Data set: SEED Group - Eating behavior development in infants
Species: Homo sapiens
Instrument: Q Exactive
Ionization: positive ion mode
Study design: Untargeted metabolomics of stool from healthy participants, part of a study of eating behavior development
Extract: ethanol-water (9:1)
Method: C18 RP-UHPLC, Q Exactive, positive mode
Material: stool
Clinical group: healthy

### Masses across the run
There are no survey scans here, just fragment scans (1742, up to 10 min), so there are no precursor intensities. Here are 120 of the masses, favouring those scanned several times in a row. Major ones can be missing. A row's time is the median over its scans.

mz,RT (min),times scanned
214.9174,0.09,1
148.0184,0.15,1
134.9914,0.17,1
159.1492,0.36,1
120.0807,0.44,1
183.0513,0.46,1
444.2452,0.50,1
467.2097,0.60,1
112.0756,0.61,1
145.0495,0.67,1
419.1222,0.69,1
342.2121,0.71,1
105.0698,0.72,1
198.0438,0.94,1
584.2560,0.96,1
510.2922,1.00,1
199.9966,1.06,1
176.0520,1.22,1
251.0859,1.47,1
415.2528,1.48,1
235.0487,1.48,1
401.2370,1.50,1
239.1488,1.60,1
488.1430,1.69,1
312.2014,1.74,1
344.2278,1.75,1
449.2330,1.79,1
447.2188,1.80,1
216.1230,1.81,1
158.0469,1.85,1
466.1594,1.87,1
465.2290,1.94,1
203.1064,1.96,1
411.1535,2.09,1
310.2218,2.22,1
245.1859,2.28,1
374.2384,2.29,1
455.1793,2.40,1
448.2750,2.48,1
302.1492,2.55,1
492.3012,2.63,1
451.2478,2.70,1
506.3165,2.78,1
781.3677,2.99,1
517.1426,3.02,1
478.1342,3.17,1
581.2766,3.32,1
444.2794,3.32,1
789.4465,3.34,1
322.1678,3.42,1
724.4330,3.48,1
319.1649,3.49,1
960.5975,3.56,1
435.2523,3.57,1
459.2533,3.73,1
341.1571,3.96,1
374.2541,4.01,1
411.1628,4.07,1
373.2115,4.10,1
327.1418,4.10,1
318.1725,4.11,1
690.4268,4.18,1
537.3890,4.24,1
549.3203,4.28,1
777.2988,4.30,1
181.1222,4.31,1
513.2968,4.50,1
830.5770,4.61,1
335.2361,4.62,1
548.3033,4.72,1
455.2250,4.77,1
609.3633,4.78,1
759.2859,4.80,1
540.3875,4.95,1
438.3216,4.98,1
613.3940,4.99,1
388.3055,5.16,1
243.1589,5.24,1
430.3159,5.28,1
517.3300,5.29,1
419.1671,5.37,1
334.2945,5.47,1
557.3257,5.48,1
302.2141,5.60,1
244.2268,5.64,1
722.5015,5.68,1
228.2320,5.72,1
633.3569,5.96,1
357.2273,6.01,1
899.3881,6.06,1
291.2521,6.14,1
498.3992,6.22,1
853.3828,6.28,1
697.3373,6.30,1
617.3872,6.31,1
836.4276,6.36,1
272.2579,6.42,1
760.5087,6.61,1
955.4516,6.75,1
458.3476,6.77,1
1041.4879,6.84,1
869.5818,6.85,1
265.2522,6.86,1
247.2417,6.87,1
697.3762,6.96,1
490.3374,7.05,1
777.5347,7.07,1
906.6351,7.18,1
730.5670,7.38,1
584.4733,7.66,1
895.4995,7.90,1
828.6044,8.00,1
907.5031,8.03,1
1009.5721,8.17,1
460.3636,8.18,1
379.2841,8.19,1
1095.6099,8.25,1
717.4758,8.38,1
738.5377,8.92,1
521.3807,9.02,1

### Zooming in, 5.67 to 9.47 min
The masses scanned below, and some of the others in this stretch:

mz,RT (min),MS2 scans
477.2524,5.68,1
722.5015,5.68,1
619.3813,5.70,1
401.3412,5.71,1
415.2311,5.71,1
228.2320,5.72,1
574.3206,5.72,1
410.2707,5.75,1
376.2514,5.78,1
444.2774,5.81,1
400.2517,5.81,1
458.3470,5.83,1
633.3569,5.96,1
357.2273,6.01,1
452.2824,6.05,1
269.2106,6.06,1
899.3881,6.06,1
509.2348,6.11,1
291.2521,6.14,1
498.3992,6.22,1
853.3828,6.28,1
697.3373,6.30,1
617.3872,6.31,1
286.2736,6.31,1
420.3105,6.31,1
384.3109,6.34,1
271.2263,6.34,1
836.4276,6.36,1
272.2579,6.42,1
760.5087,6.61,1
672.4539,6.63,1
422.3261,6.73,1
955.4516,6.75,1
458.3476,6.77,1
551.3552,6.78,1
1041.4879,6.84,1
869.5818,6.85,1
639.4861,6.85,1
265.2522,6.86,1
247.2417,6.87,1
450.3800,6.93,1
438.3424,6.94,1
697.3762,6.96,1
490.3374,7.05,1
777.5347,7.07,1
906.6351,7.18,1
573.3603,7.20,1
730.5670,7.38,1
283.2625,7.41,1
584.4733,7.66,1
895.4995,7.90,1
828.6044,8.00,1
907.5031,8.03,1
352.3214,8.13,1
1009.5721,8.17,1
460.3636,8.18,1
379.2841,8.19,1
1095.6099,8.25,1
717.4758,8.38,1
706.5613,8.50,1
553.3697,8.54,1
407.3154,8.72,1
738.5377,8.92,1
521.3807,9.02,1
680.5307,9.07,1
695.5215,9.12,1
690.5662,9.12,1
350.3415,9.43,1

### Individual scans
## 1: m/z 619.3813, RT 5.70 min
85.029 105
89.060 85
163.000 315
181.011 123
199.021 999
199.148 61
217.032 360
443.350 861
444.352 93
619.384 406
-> C33H56NaO9+; most likely C33H56O9 as [M+Na]+. No structure assigned.
Peak formulas, by exact mass:
85.029 C4H5O2+
163.000 C6H4NaO4+
181.011 C6H6NaO5+
199.021 C6H8NaO6+
199.148 C15H19+
217.032 C6H10NaO7+
443.350 C27H48NaO3+
619.384 precursor

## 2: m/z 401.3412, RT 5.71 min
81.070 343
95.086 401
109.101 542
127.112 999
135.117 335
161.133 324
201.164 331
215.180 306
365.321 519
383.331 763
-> Level 3: C27H44O2 | [M+H]+ | 24-oxocholesterol (LMST01010133) or isomer | CC(C)C(=O)CCC(C)C1CCC2C3CC=C4CC(O)CCC4(C)C3CCC12C. Belongs to Lipids and lipid-like molecules > Steroids and steroid derivatives.
Peak formulas, by exact mass:
81.070 C6H9+
95.086 C7H11+
109.101 C8H13+
127.112 C8H15O+
135.117 C10H15+
161.133 C12H17+
201.164 C15H21+
215.180 C16H23+
365.321 C27H41+ loss of 2 H2O
383.331 C27H43O+ loss of H2O

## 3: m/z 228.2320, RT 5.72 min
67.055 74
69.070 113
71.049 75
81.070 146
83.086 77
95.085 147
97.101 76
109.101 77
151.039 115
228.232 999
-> C14H30NO+; most likely C14H29NO as [M+H]+. No structure assigned.
Peak formulas, by exact mass:
67.055 C5H7+
69.070 C5H9+
71.049 C4H7O+
81.070 C6H9+
83.086 C6H11+
95.085 C7H11+
97.101 C7H13+
109.101 C8H13+
228.232 precursor

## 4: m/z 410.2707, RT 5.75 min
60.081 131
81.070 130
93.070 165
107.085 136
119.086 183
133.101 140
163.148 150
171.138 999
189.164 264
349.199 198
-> Fragments with one fitting formula: 171.138 C10H19O2+, 163.148 C12H19+, 119.086 C9H11+, 107.085 C8H11+, 93.070 C7H9+, 81.070 C6H9+, 60.081 C3H10N+. Formula candidates: C23H40NO3S+ 0.12. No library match.

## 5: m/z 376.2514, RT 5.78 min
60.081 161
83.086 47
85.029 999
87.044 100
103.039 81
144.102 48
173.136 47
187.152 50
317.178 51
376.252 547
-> C19H38NO4S+; most likely C19H37NO4S as [M+H]+. No structure assigned. Class: Fatty Acyls.
Peak formulas, by exact mass:
60.081 C3H10N+
83.086 C6H11+
85.029 C4H5O2+
87.044 C4H7O2+
103.039 C4H7O3+
144.102 C7H14NO2+
173.136 C10H21S+
187.152 C11H23S+
317.178 C16H29O4S+ loss of C3H9N
376.252 precursor

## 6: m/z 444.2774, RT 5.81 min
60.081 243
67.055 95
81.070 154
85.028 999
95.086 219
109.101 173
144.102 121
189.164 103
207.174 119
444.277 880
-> Best ion formula, uncertain: C23H42NO5S+.
Peak formulas, by exact mass:
60.081 C3H10N+
67.055 C5H7+
81.070 C6H9+
85.028 C4H5O2+
95.086 C7H11+
109.101 C8H13+
144.102 C7H14NO2+
189.164 C14H21+
207.174 C14H23O+
444.277 precursor

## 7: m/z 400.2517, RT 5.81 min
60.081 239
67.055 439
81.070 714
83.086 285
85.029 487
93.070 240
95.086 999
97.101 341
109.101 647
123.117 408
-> C21H38NO4S+; most likely C21H37NO4S as [M+H]+. No structure assigned.
Peak formulas, by exact mass:
60.081 C3H10N+
67.055 C5H7+
81.070 C6H9+
83.086 C6H11+
85.029 C4H5O2+
93.070 C7H9+
95.086 C7H11+
97.101 C7H13+
109.101 C8H13+
123.117 C9H15+

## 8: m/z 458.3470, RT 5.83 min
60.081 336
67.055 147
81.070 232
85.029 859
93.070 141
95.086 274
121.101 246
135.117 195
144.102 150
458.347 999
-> Level 3: CAR 18:1;O2 | C25H47NO6 | [M+H]+.
Peak formulas, by exact mass:
60.081 C3H10N+
67.055 C5H7+
81.070 C6H9+
85.029 C4H5O2+
93.070 C7H9+
95.086 C7H11+
121.101 C9H13+
135.117 C10H15+
144.102 C7H14NO2+
458.347 precursor

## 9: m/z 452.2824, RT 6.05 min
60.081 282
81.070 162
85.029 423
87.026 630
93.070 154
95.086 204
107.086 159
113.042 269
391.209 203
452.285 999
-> Formula candidates: C25H42NO4S+ 0.67. If C25H42NO4S+: peaks explained: 113.042 C6H9S+, 107.086 C8H11+, 95.086 C7H11+, 93.070 C7H9+, 87.026 C4H7S+, 85.029 C4H5O2+, 81.070 C6H9+, 60.081 C3H10N+. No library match.

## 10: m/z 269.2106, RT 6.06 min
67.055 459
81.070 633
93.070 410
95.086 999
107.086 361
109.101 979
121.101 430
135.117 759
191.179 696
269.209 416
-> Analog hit: FA 14:1 | [M+H]+ | delta +42.0106 | +C2H2O. 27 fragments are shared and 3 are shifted. So [M+H]+ of C16H28O3. Likely change: an acetyl group added. Treat the relationship as a lead only.
Peak formulas, by exact mass:
67.055 C5H7+
81.070 C6H9+
93.070 C7H9+
95.086 C7H11+
107.086 C8H11+
109.101 C8H13+
121.101 C9H13+
135.117 C10H15+
191.179 C14H23+ loss of C2H6O3
269.209 precursor

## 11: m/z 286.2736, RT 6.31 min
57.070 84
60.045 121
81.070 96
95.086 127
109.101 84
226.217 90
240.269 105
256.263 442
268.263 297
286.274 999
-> Ion formula C17H36NO2+; adduct and structure open. Class: Organooxygen compounds.
Peak formulas, by exact mass:
57.070 C4H9+
60.045 C2H6NO+
81.070 C6H9+
95.086 C7H11+
109.101 C8H13+
226.217 C14H28NO+ loss of C3H8O
240.269 C16H34N+ loss of CH2O2
256.263 C16H34NO+ loss of CH2O
268.263 C17H34NO+ loss of H2O
286.274 precursor

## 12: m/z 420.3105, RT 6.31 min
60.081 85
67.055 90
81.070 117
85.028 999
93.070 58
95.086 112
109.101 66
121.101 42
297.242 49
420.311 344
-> [M+H]+ of CAR 18:4, C25H41NO4 (rule-based lipid annotation).
Peak formulas, by exact mass:
60.081 C3H10N+
67.055 C5H7+
81.070 C6H9+
85.028 C4H5O2+
93.070 C7H9+
95.086 C7H11+
109.101 C8H13+
121.101 C9H13+
297.242 C18H33O3+
420.311 precursor

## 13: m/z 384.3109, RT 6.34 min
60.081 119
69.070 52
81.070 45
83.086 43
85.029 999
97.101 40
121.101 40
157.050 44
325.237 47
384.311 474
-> acylcarnitine; CAR 15:1; C22H41NO4; [M+H]+.
Peak formulas, by exact mass:
60.081 C3H10N+
69.070 C5H9+
81.070 C6H9+
83.086 C6H11+
85.029 C4H5O2+
157.050 C7H9O4+
325.237 C19H33O4+ loss of C3H9N
384.311 precursor

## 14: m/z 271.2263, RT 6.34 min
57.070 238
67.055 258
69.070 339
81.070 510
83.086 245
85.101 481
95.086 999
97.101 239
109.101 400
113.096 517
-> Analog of FA 18:2;O; mass difference -26.0157, -C2H2. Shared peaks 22, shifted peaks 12. Formula C16H30O3, [M+H]+. Probably C2H2 fewer; the site is not known. The link is tentative.
Peak formulas, by exact mass:
57.070 C4H9+
67.055 C5H7+
69.070 C5H9+
81.070 C6H9+
83.086 C6H11+
85.101 C6H13+
95.086 C7H11+
97.101 C7H13+
109.101 C8H13+
113.096 C7H13O+

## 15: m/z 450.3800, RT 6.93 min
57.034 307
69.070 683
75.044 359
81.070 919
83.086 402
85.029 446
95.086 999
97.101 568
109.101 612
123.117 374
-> C24H52NO6+; most likely C24H48O6 as [M+NH4]+. No structure assigned.
Peak formulas, by exact mass:
57.034 C3H5O+
69.070 C5H9+
75.044 C3H7O2+
81.070 C6H9+
83.086 C6H11+
85.029 C4H5O2+
95.086 C7H11+
97.101 C7H13+
109.101 C8H13+
123.117 C9H15+

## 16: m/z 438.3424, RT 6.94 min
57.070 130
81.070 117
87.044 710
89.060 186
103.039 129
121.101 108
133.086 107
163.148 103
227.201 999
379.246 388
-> C22H48NO7+; most likely C22H44O7 as [M+NH4]+. No structure assigned.
Peak formulas, by exact mass:
57.070 C4H9+
81.070 C6H9+
87.044 C4H7O2+
89.060 C4H9O2+
103.039 C4H7O3+
121.101 C9H13+
163.148 C12H19+
227.201 C14H27O2+

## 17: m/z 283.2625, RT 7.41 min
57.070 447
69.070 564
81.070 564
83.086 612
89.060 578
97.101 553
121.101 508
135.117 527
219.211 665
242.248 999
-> Ion formula C18H35O2+; adduct and structure open.
Peak formulas, by exact mass:
57.070 C4H9+
69.070 C5H9+
81.070 C6H9+
83.086 C6H11+
97.101 C7H13+
121.101 C9H13+
135.117 C10H15+
219.211 C16H27+

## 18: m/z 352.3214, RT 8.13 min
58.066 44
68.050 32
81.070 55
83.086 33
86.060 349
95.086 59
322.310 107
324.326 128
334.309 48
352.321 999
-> C22H42NO2+; most likely C22H41NO2 as [M+H]+. No structure assigned.
Peak formulas, by exact mass:
58.066 C3H8N+
68.050 C4H6N+
81.070 C6H9+
83.086 C6H11+
86.060 C4H8NO+
95.086 C7H11+
322.310 C21H40NO+ loss of CH2O
324.326 C21H42NO+ loss of CO
334.309 C22H40NO+ loss of H2O
352.321 precursor

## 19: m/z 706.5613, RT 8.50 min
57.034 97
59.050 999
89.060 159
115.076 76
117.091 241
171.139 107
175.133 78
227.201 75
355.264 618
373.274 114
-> Formula candidates: C42H76NO7+ 0.86. The first would be C42H75NO7 as [M+H]+. If C42H76NO7+: fragments: 373.274 C24H37O3+, 355.264 C24H35O2+, 227.201 C14H27O2+, 175.133 C9H19O3+, 171.139 C10H19O2+, 117.091 C6H13O2+, 115.076 C6H11O2+, 59.050 C3H7O+, 57.034 C3H5O+. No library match.

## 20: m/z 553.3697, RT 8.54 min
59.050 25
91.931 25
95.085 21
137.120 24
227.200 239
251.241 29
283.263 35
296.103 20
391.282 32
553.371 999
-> Fragments with one fitting formula: 95.085 C7H11+, 59.050 C3H7O+. No formula scored well. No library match.

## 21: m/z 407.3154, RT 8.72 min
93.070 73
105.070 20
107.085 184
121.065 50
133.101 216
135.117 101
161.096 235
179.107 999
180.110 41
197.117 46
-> Ion formula C25H43O4+; adduct and structure open.
Peak formulas, by exact mass:
93.070 C7H9+
107.085 C8H11+
121.065 C8H9O+
135.117 C10H15+
161.096 C11H13O+
179.107 C11H15O2+
197.117 C11H17O3+

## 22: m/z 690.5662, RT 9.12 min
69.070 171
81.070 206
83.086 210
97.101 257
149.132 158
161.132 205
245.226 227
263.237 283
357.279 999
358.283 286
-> Best ion formula, uncertain: C42H76NO6+.
Peak formulas, by exact mass:
69.070 C5H9+
81.070 C6H9+
83.086 C6H11+
97.101 C7H13+
149.132 C11H17+
161.132 C12H17+
245.226 C18H29+
263.237 C18H31O+
357.279 C24H37O2+

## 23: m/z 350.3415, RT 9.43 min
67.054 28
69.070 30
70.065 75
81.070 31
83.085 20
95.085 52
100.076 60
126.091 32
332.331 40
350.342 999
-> C23H44NO+; most likely C23H43NO as [M+H]+. No structure assigned.
Peak formulas, by exact mass:
67.054 C5H7+
69.070 C5H9+
70.065 C4H8N+
81.070 C6H9+
83.085 C6H11+
95.085 C7H11+
100.076 C5H10NO+
126.091 C7H12NO+
332.331 C23H42N+ loss of H2O
350.342 precursor

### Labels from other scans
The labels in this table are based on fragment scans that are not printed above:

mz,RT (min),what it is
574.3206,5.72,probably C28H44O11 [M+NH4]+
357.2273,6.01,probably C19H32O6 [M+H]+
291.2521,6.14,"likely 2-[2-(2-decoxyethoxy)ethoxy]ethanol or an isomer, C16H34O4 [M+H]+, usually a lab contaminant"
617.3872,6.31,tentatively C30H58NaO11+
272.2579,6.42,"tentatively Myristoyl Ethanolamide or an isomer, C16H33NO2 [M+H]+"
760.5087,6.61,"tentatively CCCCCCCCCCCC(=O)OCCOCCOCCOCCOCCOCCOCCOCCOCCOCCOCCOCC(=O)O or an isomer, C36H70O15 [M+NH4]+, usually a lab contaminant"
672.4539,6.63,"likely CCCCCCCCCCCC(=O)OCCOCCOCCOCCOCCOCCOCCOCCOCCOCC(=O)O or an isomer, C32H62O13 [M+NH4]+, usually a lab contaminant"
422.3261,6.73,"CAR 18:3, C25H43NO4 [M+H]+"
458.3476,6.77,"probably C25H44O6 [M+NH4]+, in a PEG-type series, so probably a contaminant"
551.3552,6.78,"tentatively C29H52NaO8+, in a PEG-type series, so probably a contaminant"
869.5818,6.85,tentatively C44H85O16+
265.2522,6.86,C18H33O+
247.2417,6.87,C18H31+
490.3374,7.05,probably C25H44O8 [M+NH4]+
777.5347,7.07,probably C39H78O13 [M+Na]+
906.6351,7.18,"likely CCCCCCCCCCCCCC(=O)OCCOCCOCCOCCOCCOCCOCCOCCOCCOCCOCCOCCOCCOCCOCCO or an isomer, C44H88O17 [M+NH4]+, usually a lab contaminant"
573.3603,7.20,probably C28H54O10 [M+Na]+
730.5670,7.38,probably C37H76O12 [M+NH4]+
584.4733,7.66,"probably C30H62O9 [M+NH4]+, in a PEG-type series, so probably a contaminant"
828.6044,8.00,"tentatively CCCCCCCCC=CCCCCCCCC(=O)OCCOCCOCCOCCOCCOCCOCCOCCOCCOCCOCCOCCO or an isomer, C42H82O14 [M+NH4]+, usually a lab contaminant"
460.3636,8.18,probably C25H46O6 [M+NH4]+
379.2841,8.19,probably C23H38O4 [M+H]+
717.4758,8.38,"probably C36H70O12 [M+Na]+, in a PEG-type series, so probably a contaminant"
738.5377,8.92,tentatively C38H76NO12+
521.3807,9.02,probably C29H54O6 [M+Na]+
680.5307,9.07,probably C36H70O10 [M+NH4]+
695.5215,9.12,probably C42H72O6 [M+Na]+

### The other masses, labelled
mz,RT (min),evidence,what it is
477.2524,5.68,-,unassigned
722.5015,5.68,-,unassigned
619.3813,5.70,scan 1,probably C33H56O9 [M+Na]+
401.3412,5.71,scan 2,"tentatively 24-oxocholesterol (LMST01010133) or an isomer, C27H44O2 [M+H]+"
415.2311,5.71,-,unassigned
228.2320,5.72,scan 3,probably C14H29NO [M+H]+
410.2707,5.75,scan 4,unassigned
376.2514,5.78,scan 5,probably C19H37NO4S [M+H]+
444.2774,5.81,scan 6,tentatively C23H42NO5S+
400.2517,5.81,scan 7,probably C21H37NO4S [M+H]+
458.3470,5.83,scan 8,"CAR 18:1;O2, C25H47NO6 [M+H]+"
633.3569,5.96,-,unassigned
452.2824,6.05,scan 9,unassigned
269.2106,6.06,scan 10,probably C16H28O3 [M+H]+
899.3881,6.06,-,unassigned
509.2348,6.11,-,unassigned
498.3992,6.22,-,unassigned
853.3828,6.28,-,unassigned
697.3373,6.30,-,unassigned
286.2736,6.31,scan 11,C17H36NO2+
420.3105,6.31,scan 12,"CAR 18:4, C25H41NO4 [M+H]+"
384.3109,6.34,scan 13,"CAR 15:1, C22H41NO4 [M+H]+"
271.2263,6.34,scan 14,probably C16H30O3 [M+H]+
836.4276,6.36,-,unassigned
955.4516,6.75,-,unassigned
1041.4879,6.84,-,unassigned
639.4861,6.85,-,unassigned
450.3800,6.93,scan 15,probably C24H48O6 [M+NH4]+
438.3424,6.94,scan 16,probably C22H44O7 [M+NH4]+
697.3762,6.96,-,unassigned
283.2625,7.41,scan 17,C18H35O2+
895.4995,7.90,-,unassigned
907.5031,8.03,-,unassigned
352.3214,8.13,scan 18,probably C22H41NO2 [M+H]+
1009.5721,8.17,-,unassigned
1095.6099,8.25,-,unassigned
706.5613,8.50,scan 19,unassigned
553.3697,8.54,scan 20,unassigned
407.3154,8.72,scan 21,C25H43O4+
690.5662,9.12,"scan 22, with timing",probably [M+NH4]+ of the molecule that gives 695.5215 (C42H72O6)
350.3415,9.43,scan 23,probably C23H43NO [M+H]+

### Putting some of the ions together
- At 9.12 min, 2 masses probably come from one molecule, C42H72O6: 695.5215 [M+Na]+ and 690.5662 [M+NH4]+.